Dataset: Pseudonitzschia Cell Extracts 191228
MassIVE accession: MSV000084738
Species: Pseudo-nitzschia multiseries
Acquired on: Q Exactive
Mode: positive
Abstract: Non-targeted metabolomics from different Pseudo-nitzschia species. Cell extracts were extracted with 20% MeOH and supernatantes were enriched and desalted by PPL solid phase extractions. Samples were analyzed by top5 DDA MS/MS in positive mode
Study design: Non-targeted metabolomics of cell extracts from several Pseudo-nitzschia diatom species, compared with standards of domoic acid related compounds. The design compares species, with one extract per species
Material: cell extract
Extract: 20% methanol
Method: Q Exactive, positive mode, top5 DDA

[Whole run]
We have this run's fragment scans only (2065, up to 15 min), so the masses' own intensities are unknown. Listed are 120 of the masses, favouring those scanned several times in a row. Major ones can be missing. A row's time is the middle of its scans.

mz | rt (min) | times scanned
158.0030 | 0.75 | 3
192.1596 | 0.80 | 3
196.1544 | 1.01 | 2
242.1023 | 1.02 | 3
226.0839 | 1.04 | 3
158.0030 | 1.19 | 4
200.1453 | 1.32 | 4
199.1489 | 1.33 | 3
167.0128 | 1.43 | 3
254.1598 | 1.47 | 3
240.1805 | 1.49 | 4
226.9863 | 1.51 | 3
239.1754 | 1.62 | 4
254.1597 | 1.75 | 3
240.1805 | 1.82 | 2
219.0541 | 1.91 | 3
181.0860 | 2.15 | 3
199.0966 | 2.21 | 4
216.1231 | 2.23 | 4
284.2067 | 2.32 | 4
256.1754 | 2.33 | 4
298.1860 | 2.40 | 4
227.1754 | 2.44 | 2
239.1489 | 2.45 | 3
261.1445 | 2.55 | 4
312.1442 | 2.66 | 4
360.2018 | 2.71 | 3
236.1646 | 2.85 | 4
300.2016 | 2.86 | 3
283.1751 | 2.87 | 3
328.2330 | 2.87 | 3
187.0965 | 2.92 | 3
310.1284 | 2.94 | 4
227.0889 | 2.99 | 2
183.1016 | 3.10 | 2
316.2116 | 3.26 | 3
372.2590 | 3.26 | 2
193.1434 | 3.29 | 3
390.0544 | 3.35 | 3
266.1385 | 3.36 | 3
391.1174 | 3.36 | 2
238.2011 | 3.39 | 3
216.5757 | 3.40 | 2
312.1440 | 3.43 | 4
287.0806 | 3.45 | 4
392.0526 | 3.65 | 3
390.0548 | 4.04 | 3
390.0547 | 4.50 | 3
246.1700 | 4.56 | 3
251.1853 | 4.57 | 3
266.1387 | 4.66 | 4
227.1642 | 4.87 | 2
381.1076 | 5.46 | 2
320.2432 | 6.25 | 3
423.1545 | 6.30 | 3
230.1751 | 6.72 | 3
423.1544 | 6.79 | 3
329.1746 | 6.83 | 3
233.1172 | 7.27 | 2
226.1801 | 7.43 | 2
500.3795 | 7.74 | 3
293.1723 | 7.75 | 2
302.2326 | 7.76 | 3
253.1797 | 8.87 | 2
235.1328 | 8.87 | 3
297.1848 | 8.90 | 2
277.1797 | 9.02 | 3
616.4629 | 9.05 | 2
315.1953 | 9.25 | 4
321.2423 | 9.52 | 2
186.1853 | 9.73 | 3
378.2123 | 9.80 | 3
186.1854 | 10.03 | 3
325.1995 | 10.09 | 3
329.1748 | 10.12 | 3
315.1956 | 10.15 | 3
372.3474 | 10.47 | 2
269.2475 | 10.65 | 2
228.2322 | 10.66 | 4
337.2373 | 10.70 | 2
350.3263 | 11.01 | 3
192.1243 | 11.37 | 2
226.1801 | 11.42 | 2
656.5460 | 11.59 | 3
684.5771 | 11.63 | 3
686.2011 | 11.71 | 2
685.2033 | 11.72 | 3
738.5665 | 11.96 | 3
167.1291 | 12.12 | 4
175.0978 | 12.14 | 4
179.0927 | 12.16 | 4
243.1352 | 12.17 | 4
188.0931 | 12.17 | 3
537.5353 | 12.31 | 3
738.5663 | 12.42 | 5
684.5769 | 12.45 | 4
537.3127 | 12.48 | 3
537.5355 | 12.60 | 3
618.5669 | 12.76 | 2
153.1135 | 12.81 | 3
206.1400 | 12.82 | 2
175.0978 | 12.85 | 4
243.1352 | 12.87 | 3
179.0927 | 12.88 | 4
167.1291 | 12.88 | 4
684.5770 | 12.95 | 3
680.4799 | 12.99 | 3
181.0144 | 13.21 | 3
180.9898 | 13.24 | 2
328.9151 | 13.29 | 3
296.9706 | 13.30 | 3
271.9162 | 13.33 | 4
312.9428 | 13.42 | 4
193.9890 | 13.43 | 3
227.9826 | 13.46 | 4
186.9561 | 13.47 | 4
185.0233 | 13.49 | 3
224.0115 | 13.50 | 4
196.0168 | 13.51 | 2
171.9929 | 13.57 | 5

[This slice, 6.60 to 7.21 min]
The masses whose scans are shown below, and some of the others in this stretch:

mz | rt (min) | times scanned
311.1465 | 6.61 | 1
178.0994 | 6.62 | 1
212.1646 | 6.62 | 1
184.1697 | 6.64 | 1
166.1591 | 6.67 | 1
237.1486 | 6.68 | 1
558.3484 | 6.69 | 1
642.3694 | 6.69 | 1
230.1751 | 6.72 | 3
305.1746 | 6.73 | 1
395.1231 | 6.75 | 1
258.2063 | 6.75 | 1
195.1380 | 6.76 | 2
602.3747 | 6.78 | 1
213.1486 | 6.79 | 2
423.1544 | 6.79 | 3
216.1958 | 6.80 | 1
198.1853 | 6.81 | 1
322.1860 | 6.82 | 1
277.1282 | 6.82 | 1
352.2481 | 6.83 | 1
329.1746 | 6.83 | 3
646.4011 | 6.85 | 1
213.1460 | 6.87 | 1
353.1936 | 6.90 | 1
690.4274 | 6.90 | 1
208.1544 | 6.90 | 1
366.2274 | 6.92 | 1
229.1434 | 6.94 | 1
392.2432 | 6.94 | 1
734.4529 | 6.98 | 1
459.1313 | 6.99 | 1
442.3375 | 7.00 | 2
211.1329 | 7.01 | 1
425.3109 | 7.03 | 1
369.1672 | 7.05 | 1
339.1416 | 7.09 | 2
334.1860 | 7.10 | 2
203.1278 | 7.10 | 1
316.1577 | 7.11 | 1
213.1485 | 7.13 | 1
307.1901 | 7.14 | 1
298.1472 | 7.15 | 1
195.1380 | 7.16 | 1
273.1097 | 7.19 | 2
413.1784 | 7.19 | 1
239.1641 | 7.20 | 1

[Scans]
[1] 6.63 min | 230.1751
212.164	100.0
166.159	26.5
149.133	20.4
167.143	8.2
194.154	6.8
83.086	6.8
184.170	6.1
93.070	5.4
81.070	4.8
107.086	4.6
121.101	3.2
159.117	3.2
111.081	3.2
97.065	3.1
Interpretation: Ion C12H24NO3+, likely [M+H]+ of C12H23NO3; structure open. Class: Fatty Acyls.
Peaks: 212.164 C12H22NO2+ loss of H2O; 194.154 C12H20NO+ loss of 2 H2O; 184.170 C11H22NO+ loss of CH2O2; 167.143 C11H19O+ loss of CH5NO2; 166.159 C11H20N+ loss of CH2O2 + H2O; 149.133 C11H17+; 107.086 C8H11+; 93.070 C7H9+; 83.086 C6H11+; 81.070 C6H9+
Chance of each structure for C12H23NO3 [M+H]+: 12-amino-12-oxododecanoic acid, NC(=O)CCCCCCCCCCC(=O)O (in silico) (21%); none of these (79%)

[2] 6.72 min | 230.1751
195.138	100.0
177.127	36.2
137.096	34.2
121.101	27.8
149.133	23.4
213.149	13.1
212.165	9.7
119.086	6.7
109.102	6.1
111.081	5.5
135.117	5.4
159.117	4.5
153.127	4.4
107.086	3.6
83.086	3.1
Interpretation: Ion C12H24NO3+, likely [M+NH4]+ of C12H20O3; structure open. Class: Lactones.
Peaks: 213.149 C12H21O3+ loss of NH3; 212.165 C12H22NO2+ loss of H2O; 195.138 C12H19O2+ loss of H2O + NH3; 177.127 C12H17O+ loss of 2 H2O + NH3; 159.117 C12H15+; 153.127 C10H17O+ loss of C2H7NO2; 149.133 C11H17+; 137.096 C9H13O+; 135.117 C10H15+; 121.101 C9H13+; 119.086 C9H11+; 111.081 C7H11O+; 109.102 C8H13+

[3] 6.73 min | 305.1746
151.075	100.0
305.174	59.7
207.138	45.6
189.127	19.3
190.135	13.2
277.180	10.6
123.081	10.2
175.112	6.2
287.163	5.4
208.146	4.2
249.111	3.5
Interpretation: The ion is C18H25O4+.
Peaks: 305.174 C18H25O4+ (precursor); 277.180 C17H25O3+ loss of CO; 207.138 C13H19O2+ loss of C5H6O2; 190.135 C13H18O+•; 189.127 C13H17O+; 175.112 C12H15O+; 151.075 C9H11O2+; 123.081 C8H11O+

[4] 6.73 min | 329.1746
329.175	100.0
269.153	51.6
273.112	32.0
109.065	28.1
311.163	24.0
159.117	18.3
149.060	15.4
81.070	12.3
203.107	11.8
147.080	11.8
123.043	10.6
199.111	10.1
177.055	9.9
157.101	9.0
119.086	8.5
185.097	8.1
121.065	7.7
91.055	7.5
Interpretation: The ion is C20H25O4+.
Peaks: 329.175 C20H25O4+ (precursor); 273.112 C16H17O4+ loss of C4H8; 269.153 C18H21O2+ loss of C2H4O2; 203.107 C13H15O2+; 185.097 C13H13O+; 177.055 C10H9O3+; 159.117 C12H15+; 157.101 C12H13+; 149.060 C9H9O2+; 147.080 C10H11O+; 121.065 C8H9O+; 119.086 C9H11+; 109.065 C7H9O+; 91.055 C7H7+; 81.070 C6H9+

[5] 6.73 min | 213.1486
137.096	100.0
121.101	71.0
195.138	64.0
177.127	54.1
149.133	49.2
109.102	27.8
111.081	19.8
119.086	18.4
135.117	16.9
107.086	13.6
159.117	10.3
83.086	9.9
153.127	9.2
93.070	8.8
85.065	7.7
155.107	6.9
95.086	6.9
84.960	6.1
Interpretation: Appears at about the same time as scan 1, and together they fit one molecule, C12H23NO3, as [M+H]+ there and [M+H-NH3]+ here. The ion is then C12H21O3+.
Peaks: 195.138 C12H19O2+ loss of H2O; 177.127 C12H17O+ loss of 2 H2O; 159.117 C12H15+ loss of 3 H2O; 153.127 C10H17O+ loss of C2H4O2; 149.133 C11H17+ loss of CH2O2 + H2O; 137.096 C9H13O+ loss of C3H8O2; 135.117 C10H15+ loss of C2H6O3; 121.101 C9H13+ loss of C3H8O3; 119.086 C9H11+; 111.081 C7H11O+; 109.102 C8H13+; 107.086 C8H11+; 95.086 C7H11+; 93.070 C7H9+

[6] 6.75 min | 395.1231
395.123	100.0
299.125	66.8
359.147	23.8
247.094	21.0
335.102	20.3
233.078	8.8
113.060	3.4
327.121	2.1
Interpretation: Tentatively CC(=O)OC1CC(=O)OC2CC(CCC(Cl)=CCC=C1C)OC2CO (C18H25ClO6, [M+Na]+).
Peaks: 395.123 C18H25ClNaO6+ (precursor); 359.147 C18H24NaO6+ loss of HCl; 335.102 C16H21ClNaO4+ loss of C2H4O2; 299.125 C16H20NaO4+ loss of C2H5ClO2; 247.094 C12H16NaO4+; 233.078 C11H14NaO4+; 113.060 C6H9O2+
Chance of each structure for C18H25ClO6 [M+Na]+: CC(=O)OC1CC(=O)OC2CC(CCC(Cl)=CCC=C1C)OC2CO (56%); COC12C=C3C(Cl)C(O)C(OC(C)=O)C(C)C3(C)CC13OC3(C)CO2 (4%); none of these (40%)

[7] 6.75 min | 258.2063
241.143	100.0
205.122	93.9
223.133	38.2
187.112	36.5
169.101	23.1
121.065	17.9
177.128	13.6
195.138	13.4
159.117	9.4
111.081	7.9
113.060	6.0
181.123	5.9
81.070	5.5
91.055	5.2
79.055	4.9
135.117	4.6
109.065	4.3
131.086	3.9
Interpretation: Ion formula probably C14H28NO3+. Much of the strong signal is not assigned to this ion.

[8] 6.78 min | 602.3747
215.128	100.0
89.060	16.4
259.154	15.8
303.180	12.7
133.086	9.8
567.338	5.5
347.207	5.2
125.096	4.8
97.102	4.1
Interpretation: Ion C27H56NO13+, likely [M+NH4]+ of C27H52O13; structure open.
Peaks: 567.338 C27H51O12+ loss of H2O + NH3; 303.180 C15H27O6+; 259.154 C13H23O5+; 215.128 C11H19O4+; 133.086 C6H13O3+; 125.096 C8H13O+; 97.102 C7H13+; 89.060 C4H9O2+
Chance of each structure for C27H52O13 [M+NH4]+: O=C(O)CCCCCCCC(=O)OCCOCCOCCOCCOCCOCCOCCOCCOCCO (in silico) (15%); O=C(CCCCCCCC(=O)OCCOCCOCCOCCOCCO)OCCOCCOCCOCCO (in silico) (7%); none of these (78%)

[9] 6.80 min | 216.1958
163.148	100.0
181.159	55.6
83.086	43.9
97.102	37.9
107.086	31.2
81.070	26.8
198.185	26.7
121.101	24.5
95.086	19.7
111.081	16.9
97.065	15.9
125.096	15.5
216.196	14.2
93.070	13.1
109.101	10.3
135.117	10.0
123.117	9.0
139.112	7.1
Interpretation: The ion is C12H26NO2+.
Peaks: 216.196 C12H26NO2+ (precursor); 198.185 C12H24NO+ loss of H2O; 181.159 C12H21O+ loss of H2O + NH3; 163.148 C12H19+ loss of 2 H2O + NH3; 139.112 C9H15O+; 135.117 C10H15+; 123.117 C9H15+; 121.101 C9H13+; 111.081 C7H11O+; 109.101 C8H13+; 107.086 C8H11+; 97.102 C7H13+; 97.065 C6H9O+; 95.086 C7H11+; 93.070 C7H9+; 83.086 C6H11+; 81.070 C6H9+

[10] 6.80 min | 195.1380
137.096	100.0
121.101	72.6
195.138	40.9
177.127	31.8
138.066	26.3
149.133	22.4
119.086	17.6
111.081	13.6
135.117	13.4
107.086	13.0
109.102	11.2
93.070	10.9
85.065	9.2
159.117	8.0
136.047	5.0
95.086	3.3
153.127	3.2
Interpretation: The ion is C12H19O2+.
Peaks: 195.138 C12H19O2+ (precursor); 177.127 C12H17O+ loss of H2O; 159.117 C12H15+ loss of 2 H2O; 149.133 C11H17+ loss of CH2O2; 137.096 C9H13O+ loss of C3H6O; 135.117 C10H15+ loss of C2H4O2; 121.101 C9H13+ loss of C3H6O2; 119.086 C9H11+ loss of C3H8O2; 111.081 C7H11O+ loss of C5H8O; 109.102 C8H13+ loss of C4H6O2; 107.086 C8H11+ loss of C4H8O2; 93.070 C7H9+; 85.065 C5H9O+

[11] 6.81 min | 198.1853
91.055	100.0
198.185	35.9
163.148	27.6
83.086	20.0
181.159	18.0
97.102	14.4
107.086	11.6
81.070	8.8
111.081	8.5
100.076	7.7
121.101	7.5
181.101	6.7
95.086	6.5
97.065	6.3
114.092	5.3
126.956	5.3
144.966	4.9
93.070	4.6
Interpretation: The ion is C12H24NO+.
Peaks: 198.185 C12H24NO+ (precursor); 181.159 C12H21O+ loss of NH3; 163.148 C12H19+ loss of H2O + NH3; 121.101 C9H13+; 114.092 C6H12NO+ loss of C6H12; 111.081 C7H11O+ loss of C5H13N; 107.086 C8H11+; 100.076 C5H10NO+ loss of C7H14; 97.102 C7H13+; 97.065 C6H9O+; 95.086 C7H11+; 93.070 C7H9+; 91.055 C7H7+; 83.086 C6H11+; 81.070 C6H9+

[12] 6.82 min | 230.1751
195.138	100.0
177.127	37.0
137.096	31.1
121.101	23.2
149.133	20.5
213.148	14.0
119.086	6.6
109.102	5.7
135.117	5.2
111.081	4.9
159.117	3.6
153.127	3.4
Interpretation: Ion C12H24NO3+, likely [M+NH4]+ of C12H20O3; structure open. Class: Lactones.
Peaks: 213.148 C12H21O3+ loss of NH3; 195.138 C12H19O2+ loss of H2O + NH3; 177.127 C12H17O+ loss of 2 H2O + NH3; 149.133 C11H17+; 137.096 C9H13O+; 135.117 C10H15+; 121.101 C9H13+; 119.086 C9H11+; 111.081 C7H11O+; 109.102 C8H13+

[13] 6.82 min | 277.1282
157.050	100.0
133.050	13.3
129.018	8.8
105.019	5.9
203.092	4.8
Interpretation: Putatively Triethyl citrate (C12H20O7, [M+H]+): CCOC(=O)CC(O)(CC(=O)OCC)C(=O)OCC. Belongs to Organic acids and derivatives / Carboxylic acids and derivatives.
Peaks: 203.092 C9H15O5+ loss of C3H6O2; 157.050 C7H9O4+; 133.050 C5H9O4+; 129.018 C5H5O4+; 105.019 C3H5O4+

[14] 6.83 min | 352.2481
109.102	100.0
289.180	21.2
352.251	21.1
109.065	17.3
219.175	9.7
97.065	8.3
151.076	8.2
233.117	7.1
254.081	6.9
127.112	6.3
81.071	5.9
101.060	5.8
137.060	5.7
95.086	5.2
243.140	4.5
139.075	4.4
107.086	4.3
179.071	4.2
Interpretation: Ion C20H34NO4+, likely [M+NH4]+ of C20H30O4; structure open.
Peaks: 352.251 C20H34NO4+ (precursor); 289.180 C18H25O3+; 219.175 C15H23O+; 179.071 C10H11O3+; 151.076 C9H11O2+; 139.075 C8H11O2+; 137.060 C8H9O2+; 127.112 C8H15O+; 109.102 C8H13+; 109.065 C7H9O+; 107.086 C8H11+; 101.060 C5H9O2+; 97.065 C6H9O+; 95.086 C7H11+; 81.071 C6H9+

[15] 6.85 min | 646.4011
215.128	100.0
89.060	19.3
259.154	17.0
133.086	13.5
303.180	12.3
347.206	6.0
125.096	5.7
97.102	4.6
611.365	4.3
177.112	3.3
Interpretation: Ion C29H60NO14+, likely [M+NH4]+ of C29H56O14; structure open.
Peaks: 611.365 C29H55O13+ loss of H2O + NH3; 347.206 C17H31O7+; 303.180 C15H27O6+; 259.154 C13H23O5+; 215.128 C11H19O4+; 133.086 C6H13O3+; 125.096 C8H13O+; 97.102 C7H13+; 89.060 C4H9O2+
Chance of each structure for C29H56O14 [M+NH4]+: O=C(O)CCCCCCCC(=O)OCCOCCOCCOCCOCCOCCOCCOCCOCCOCCO (in silico) (16%); none of these (84%)

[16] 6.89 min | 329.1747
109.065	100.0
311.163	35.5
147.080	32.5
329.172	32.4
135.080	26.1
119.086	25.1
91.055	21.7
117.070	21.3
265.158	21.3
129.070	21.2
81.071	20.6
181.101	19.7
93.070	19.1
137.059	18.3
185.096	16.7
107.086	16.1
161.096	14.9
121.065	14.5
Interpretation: The ion is C20H25O4+. This ion alone may not settle the call.
Peaks: 329.172 C20H25O4+ (precursor); 185.096 C13H13O+; 181.101 C14H13+; 161.096 C11H13O+; 147.080 C10H11O+; 135.080 C9H11O+; 129.070 C10H9+; 121.065 C8H9O+; 119.086 C9H11+; 117.070 C9H9+; 109.065 C7H9O+; 107.086 C8H11+; 93.070 C7H9+; 91.055 C7H7+; 81.071 C6H9+

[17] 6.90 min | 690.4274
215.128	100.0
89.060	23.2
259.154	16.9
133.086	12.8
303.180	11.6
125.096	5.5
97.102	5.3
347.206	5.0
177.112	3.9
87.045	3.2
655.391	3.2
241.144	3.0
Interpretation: Ion C31H64NO15+, likely [M+NH4]+ of C31H60O15; structure open.
Peaks: 347.206 C17H31O7+; 303.180 C15H27O6+; 259.154 C13H23O5+; 215.128 C11H19O4+; 133.086 C6H13O3+; 125.096 C8H13O+; 97.102 C7H13+; 89.060 C4H9O2+
Chance of each structure for C31H60O15 [M+NH4]+: O=C(O)CCCCCCCC(=O)OCCOCCOCCOCCOCCOCCOCCOCCOCCOCCOCCO (in silico) (20%); none of these (80%)

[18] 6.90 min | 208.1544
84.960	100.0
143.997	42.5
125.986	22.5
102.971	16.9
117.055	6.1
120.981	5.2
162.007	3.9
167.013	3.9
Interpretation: Ion formula probably C9H22NO4+. The call may need more than this one scan. Much of the strong signal is not assigned to this ion.

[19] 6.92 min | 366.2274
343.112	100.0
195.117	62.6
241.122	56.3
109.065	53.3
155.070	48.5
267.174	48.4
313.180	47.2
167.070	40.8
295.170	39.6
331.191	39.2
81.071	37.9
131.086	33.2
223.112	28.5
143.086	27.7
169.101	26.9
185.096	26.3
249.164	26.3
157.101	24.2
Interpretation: Ion formula probably C20H32NO5+.
Peaks: 331.191 C20H27O4+ loss of H2O + NH3; 313.180 C20H25O3+ loss of 2 H2O + NH3; 295.170 C20H23O2+; 267.174 C19H23O+; 249.164 C19H21+; 195.117 C15H15+; 185.096 C13H13O+; 169.101 C13H13+; 167.070 C9H11O3+; 157.101 C12H13+; 155.070 C8H11O3+; 143.086 C11H11+; 131.086 C10H11+; 109.065 C7H9O+; 81.071 C6H9+
Chance of each structure for C20H28O5 [M+NH4]+: Macrocalyxin C, C=C1C(=O)C23C(O)CC4C(C)(C=O)CCCC4(C)C2CC(O)C1C3O (14%); C=C1CC23CC1(O)CCC2C1(C)CCC(O)C2(C)C(=O)OC(C3O)C12 (3%); none of these (83%)

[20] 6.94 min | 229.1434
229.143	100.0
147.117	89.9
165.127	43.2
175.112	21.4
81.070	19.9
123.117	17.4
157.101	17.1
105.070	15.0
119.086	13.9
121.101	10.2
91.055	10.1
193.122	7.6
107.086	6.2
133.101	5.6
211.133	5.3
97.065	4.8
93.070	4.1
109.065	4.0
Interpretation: [M+H]+ of C12H20O4. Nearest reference: FA 12:2;O2; the fit is partial. Class: fatty acid.
Peaks: 229.143 C12H21O4+ (precursor); 193.122 C12H17O2+ loss of 2 H2O; 175.112 C12H15O+ loss of 3 H2O; 165.127 C11H17O+ loss of CH2O2 + H2O; 157.101 C12H13+; 147.117 C11H15+; 133.101 C10H13+; 123.117 C9H15+; 121.101 C9H13+; 119.086 C9H11+; 109.065 C7H9O+; 107.086 C8H11+; 105.070 C8H9+; 97.065 C6H9O+; 93.070 C7H9+; 91.055 C7H7+; 81.070 C6H9+

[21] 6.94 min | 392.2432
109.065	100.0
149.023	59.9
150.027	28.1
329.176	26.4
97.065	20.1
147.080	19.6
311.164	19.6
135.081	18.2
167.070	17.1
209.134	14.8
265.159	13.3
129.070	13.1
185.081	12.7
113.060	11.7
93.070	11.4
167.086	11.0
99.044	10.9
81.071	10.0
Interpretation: Ion formula probably C22H34NO5+.
Peaks: 329.176 C20H25O4+; 265.159 C19H21O+; 209.134 C16H17+; 185.081 C9H13O4+; 167.086 C13H11+; 167.070 C9H11O3+; 149.023 C8H5O3+; 147.080 C10H11O+; 135.081 C9H11O+; 129.070 C10H9+; 113.060 C6H9O2+; 109.065 C7H9O+; 99.044 C5H7O2+; 97.065 C6H9O+; 93.070 C7H9+; 81.071 C6H9+

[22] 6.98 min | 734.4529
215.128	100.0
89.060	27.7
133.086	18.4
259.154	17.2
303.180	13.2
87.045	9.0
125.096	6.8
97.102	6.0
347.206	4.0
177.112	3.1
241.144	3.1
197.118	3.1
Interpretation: Ion C33H68NO16+, likely [M+NH4]+ of C33H64O16; structure open.
Peaks: 303.180 C15H27O6+; 259.154 C13H23O5+; 215.128 C11H19O4+; 133.086 C6H13O3+; 125.096 C8H13O+; 97.102 C7H13+; 89.060 C4H9O2+; 87.045 C4H7O2+

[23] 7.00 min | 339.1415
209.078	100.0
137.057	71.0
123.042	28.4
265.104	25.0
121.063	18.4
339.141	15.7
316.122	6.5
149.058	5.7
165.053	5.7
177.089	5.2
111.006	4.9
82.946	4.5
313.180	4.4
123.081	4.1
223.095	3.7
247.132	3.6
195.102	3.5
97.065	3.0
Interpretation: Ion C15H24NaO7+, likely [M+Na]+ of C15H24O7; structure open.
Peaks: 339.141 C15H24NaO7+ (precursor); 209.078 C9H14NaO4+; 177.089 C9H14NaO2+; 165.053 C7H10NaO3+; 149.058 C7H10NaO2+; 137.057 C6H10NaO2+; 123.081 C8H11O+; 123.042 C5H8NaO2+; 121.063 C6H10NaO+; 111.006 C3H4NaO3+

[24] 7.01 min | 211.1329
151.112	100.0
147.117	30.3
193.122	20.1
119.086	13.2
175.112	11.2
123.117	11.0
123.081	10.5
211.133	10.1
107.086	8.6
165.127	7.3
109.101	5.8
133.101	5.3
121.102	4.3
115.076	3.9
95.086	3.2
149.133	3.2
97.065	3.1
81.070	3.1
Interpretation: Appears at about the same time as scan 20, and together they fit one molecule, C12H20O4, as [M+H]+ there and [M+H-H2O]+ here. The ion is then C12H19O3+.
Peaks: 211.133 C12H19O3+ (precursor); 193.122 C12H17O2+ loss of H2O; 175.112 C12H15O+ loss of 2 H2O; 165.127 C11H17O+ loss of CH2O2; 151.112 C10H15O+ loss of C2H4O2; 147.117 C11H15+ loss of CH2O2 + H2O; 133.101 C10H13+ loss of C2H6O3; 123.117 C9H15+ loss of C3H4O3; 123.081 C8H11O+ loss of C4H8O2; 121.102 C9H13+ loss of C3H6O3; 119.086 C9H11+ loss of C3H8O3; 109.101 C8H13+; 107.086 C8H11+

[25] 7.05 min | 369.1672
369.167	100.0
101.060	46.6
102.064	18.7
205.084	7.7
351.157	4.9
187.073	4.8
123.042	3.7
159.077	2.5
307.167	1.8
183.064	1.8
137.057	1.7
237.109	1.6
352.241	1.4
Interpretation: The ion is C20H26NaO5+. This ion alone may not settle the call.
Peaks: 369.167 C20H26NaO5+ (precursor); 351.157 C20H24NaO4+ loss of H2O; 205.084 C10H14NaO3+; 187.073 C10H12NaO2+; 123.042 C5H8NaO2+; 101.060 C5H9O2+

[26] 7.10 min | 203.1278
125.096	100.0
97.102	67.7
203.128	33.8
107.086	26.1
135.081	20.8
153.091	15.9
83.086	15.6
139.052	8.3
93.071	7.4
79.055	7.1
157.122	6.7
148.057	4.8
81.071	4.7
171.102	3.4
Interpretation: Tentatively COC(=O)CCCCCCCC(=O)O (C10H18O4, [M+H]+).
Peaks: 203.128 C10H19O4+ (precursor); 157.122 C9H17O2+ loss of CH2O2; 153.091 C9H13O2+; 135.081 C9H11O+; 125.096 C8H13O+ loss of C2H6O3; 107.086 C8H11+; 97.102 C7H13+; 93.071 C7H9+; 83.086 C6H11+; 81.071 C6H9+; 79.055 C6H7+
Chance of each structure for C10H18O4 [M+H]+: COC(=O)CCCCCCCC(=O)O (66%); Sebacic acid, O=C(O)CCCCCCCCC(=O)O (9%); none of these (25%)

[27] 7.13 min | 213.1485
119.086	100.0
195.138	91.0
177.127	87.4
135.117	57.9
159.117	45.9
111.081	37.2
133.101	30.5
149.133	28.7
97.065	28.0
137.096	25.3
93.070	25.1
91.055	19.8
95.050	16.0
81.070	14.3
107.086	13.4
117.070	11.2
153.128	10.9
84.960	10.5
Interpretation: Ion C12H21O3+, likely [M+H]+ of C12H20O3; structure open.
Peaks: 195.138 C12H19O2+ loss of H2O; 177.127 C12H17O+ loss of 2 H2O; 159.117 C12H15+ loss of 3 H2O; 153.128 C10H17O+ loss of C2H4O2; 149.133 C11H17+ loss of CH2O2 + H2O; 137.096 C9H13O+ loss of C3H8O2; 135.117 C10H15+ loss of C2H6O3; 133.101 C10H13+; 119.086 C9H11+; 117.070 C9H9+; 111.081 C7H11O+; 107.086 C8H11+; 97.065 C6H9O+; 95.050 C6H7O+; 93.070 C7H9+; 91.055 C7H7+; 81.070 C6H9+

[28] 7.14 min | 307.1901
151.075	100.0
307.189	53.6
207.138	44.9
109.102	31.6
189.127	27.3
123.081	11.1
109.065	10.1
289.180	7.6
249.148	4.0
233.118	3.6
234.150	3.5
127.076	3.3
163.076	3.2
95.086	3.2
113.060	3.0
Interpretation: Formula candidates: C18H27O4+ 0.89. Under C18H27O4+: assigned product ions: 207.138 C13H19O2+, 189.127 C13H17O+, 151.075 C9H11O2+, 123.081 C8H11O+, 109.102 C8H13+, 109.065 C7H9O+. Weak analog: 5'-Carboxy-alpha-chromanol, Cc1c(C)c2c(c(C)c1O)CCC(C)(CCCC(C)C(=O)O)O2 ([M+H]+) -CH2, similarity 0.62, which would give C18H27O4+.

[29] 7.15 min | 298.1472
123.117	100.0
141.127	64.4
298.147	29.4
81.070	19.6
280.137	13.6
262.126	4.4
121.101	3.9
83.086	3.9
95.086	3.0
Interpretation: Ion formula probably C15H24NO3S+.
Peaks: 298.147 C15H24NO3S+ (precursor); 280.137 C15H22NO2S+ loss of H2O; 262.126 C15H20NOS+ loss of 2 H2O; 141.127 C9H17O+; 123.117 C9H15+; 81.070 C6H9+

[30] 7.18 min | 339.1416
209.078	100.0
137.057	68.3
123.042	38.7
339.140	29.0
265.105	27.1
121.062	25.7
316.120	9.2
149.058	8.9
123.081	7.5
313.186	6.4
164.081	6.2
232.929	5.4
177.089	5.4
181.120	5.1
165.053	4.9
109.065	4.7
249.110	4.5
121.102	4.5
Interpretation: Ion C15H24NaO7+, likely [M+Na]+ of C15H24O7; structure open.
Peaks: 339.140 C15H24NaO7+ (precursor); 265.105 C12H18NaO5+ loss of C3H6O2; 249.110 C12H18NaO4+ loss of C3H6O3; 209.078 C9H14NaO4+; 181.120 C9H18NaO2+; 177.089 C9H14NaO2+; 165.053 C7H10NaO3+; 149.058 C7H10NaO2+; 137.057 C6H10NaO2+; 123.081 C8H11O+; 123.042 C5H8NaO2+; 121.102 C9H13+; 121.062 C6H10NaO+; 109.065 C7H9O+

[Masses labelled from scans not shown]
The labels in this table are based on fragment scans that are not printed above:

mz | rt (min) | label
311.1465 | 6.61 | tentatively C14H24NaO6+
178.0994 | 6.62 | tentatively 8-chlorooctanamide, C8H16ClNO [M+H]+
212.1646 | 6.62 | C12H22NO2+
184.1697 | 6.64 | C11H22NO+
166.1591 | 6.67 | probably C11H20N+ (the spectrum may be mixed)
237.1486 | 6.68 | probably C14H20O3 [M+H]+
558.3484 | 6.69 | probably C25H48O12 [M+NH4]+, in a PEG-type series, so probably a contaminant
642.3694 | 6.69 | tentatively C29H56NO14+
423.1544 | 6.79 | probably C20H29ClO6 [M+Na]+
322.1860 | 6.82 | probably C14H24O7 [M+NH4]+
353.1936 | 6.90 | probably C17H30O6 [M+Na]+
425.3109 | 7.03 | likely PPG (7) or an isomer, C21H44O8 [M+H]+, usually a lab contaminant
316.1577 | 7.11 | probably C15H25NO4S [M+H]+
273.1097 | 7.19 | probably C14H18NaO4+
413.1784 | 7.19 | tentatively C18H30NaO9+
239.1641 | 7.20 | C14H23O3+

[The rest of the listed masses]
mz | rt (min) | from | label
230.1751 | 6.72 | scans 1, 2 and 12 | probably C12H23NO3 [M+H]+
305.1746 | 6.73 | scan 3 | C18H25O4+
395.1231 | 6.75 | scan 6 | tentatively CC(=O)OC1CC(=O)OC2CC(CCC(Cl)=CCC=C1C)OC2CO, C18H25ClO6 [M+Na]+
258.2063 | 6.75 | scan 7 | tentatively C14H28NO3+ (the spectrum may be mixed)
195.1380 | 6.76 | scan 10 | C12H19O2+
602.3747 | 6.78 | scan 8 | probably C27H52O13 [M+NH4]+, in a PEG-type series, so probably a contaminant
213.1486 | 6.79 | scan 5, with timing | probably [M+H-NH3]+ of the molecule that gives 230.1751 (C12H23NO3)
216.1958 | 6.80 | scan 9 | C12H26NO2+
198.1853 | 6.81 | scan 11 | C12H24NO+
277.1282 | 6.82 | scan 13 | putatively Triethyl citrate, C12H20O7 [M+H]+, usually a lab contaminant
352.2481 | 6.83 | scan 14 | probably C20H30O4 [M+NH4]+
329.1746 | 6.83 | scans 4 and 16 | C20H25O4+
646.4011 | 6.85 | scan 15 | probably C29H56O14 [M+NH4]+, in a PEG-type series, so probably a contaminant
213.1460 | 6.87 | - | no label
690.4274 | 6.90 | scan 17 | probably C31H60O15 [M+NH4]+, in a PEG-type series, so probably a contaminant
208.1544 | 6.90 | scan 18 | tentatively C9H22NO4+ (the spectrum may be mixed)
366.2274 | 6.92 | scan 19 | tentatively C20H32NO5+
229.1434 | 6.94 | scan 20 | tentatively FA 12:2;O2 or an isomer, C12H20O4 [M+H]+
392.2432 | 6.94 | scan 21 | tentatively C22H34NO5+
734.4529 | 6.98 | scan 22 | probably C33H64O16 [M+NH4]+, in a PEG-type series, so probably a contaminant
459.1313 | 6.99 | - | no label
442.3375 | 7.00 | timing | probably [M+NH4]+ of the molecule that gives 425.3109 (likely PPG (7) or an isomer), usually a lab contaminant
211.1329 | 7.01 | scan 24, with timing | probably [M+H-H2O]+ of the molecule that gives 229.1434 (tentatively FA 12:2;O2 or an isomer)
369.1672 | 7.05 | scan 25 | probably C20H26NaO5+
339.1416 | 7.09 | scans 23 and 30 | probably C15H24O7 [M+Na]+
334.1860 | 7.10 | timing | probably [M+NH4]+ of the molecule that gives 339.1416 (C15H24O7)
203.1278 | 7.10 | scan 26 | tentatively COC(=O)CCCCCCCC(=O)O, C10H18O4 [M+H]+
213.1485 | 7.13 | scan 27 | probably C12H20O3 [M+H]+
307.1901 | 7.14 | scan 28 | no label
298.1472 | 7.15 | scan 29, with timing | probably [M+H-H2O]+ of the molecule that gives 316.1577 (C15H25NO4S)
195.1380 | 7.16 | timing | probably [M+H-H2O]+ of the molecule that gives 213.1485 (C12H20O3)

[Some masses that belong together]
- At 6.72 min, 2 masses probably come from one molecule, C12H23NO3: 230.1751 [M+H]+ and 213.1486 [M+H-NH3]+.
- At 6.94 min, 2 masses probably come from one molecule, tentatively FA 12:2;O2 or an isomer (C12H20O4): 229.1434 [M+H]+ and 211.1329 [M+H-H2O]+.
- At 7.03 min, 2 masses probably come from one molecule, likely PPG (7) or an isomer (C21H44O8), usually a lab contaminant: 425.3109 [M+H]+ and 442.3375 [M+NH4]+.
- At 7.09 min, 2 masses probably come from one molecule, C15H24O7: 339.1416 [M+Na]+ and 334.1860 [M+NH4]+.
- At 7.11 min, 2 masses probably come from one molecule, C15H25NO4S: 316.1577 [M+H]+ and 298.1472 [M+H-H2O]+.
- At 7.13 min, 2 masses probably come from one molecule, C12H20O3: 213.1485 [M+H]+ and 195.1380 [M+H-H2O]+.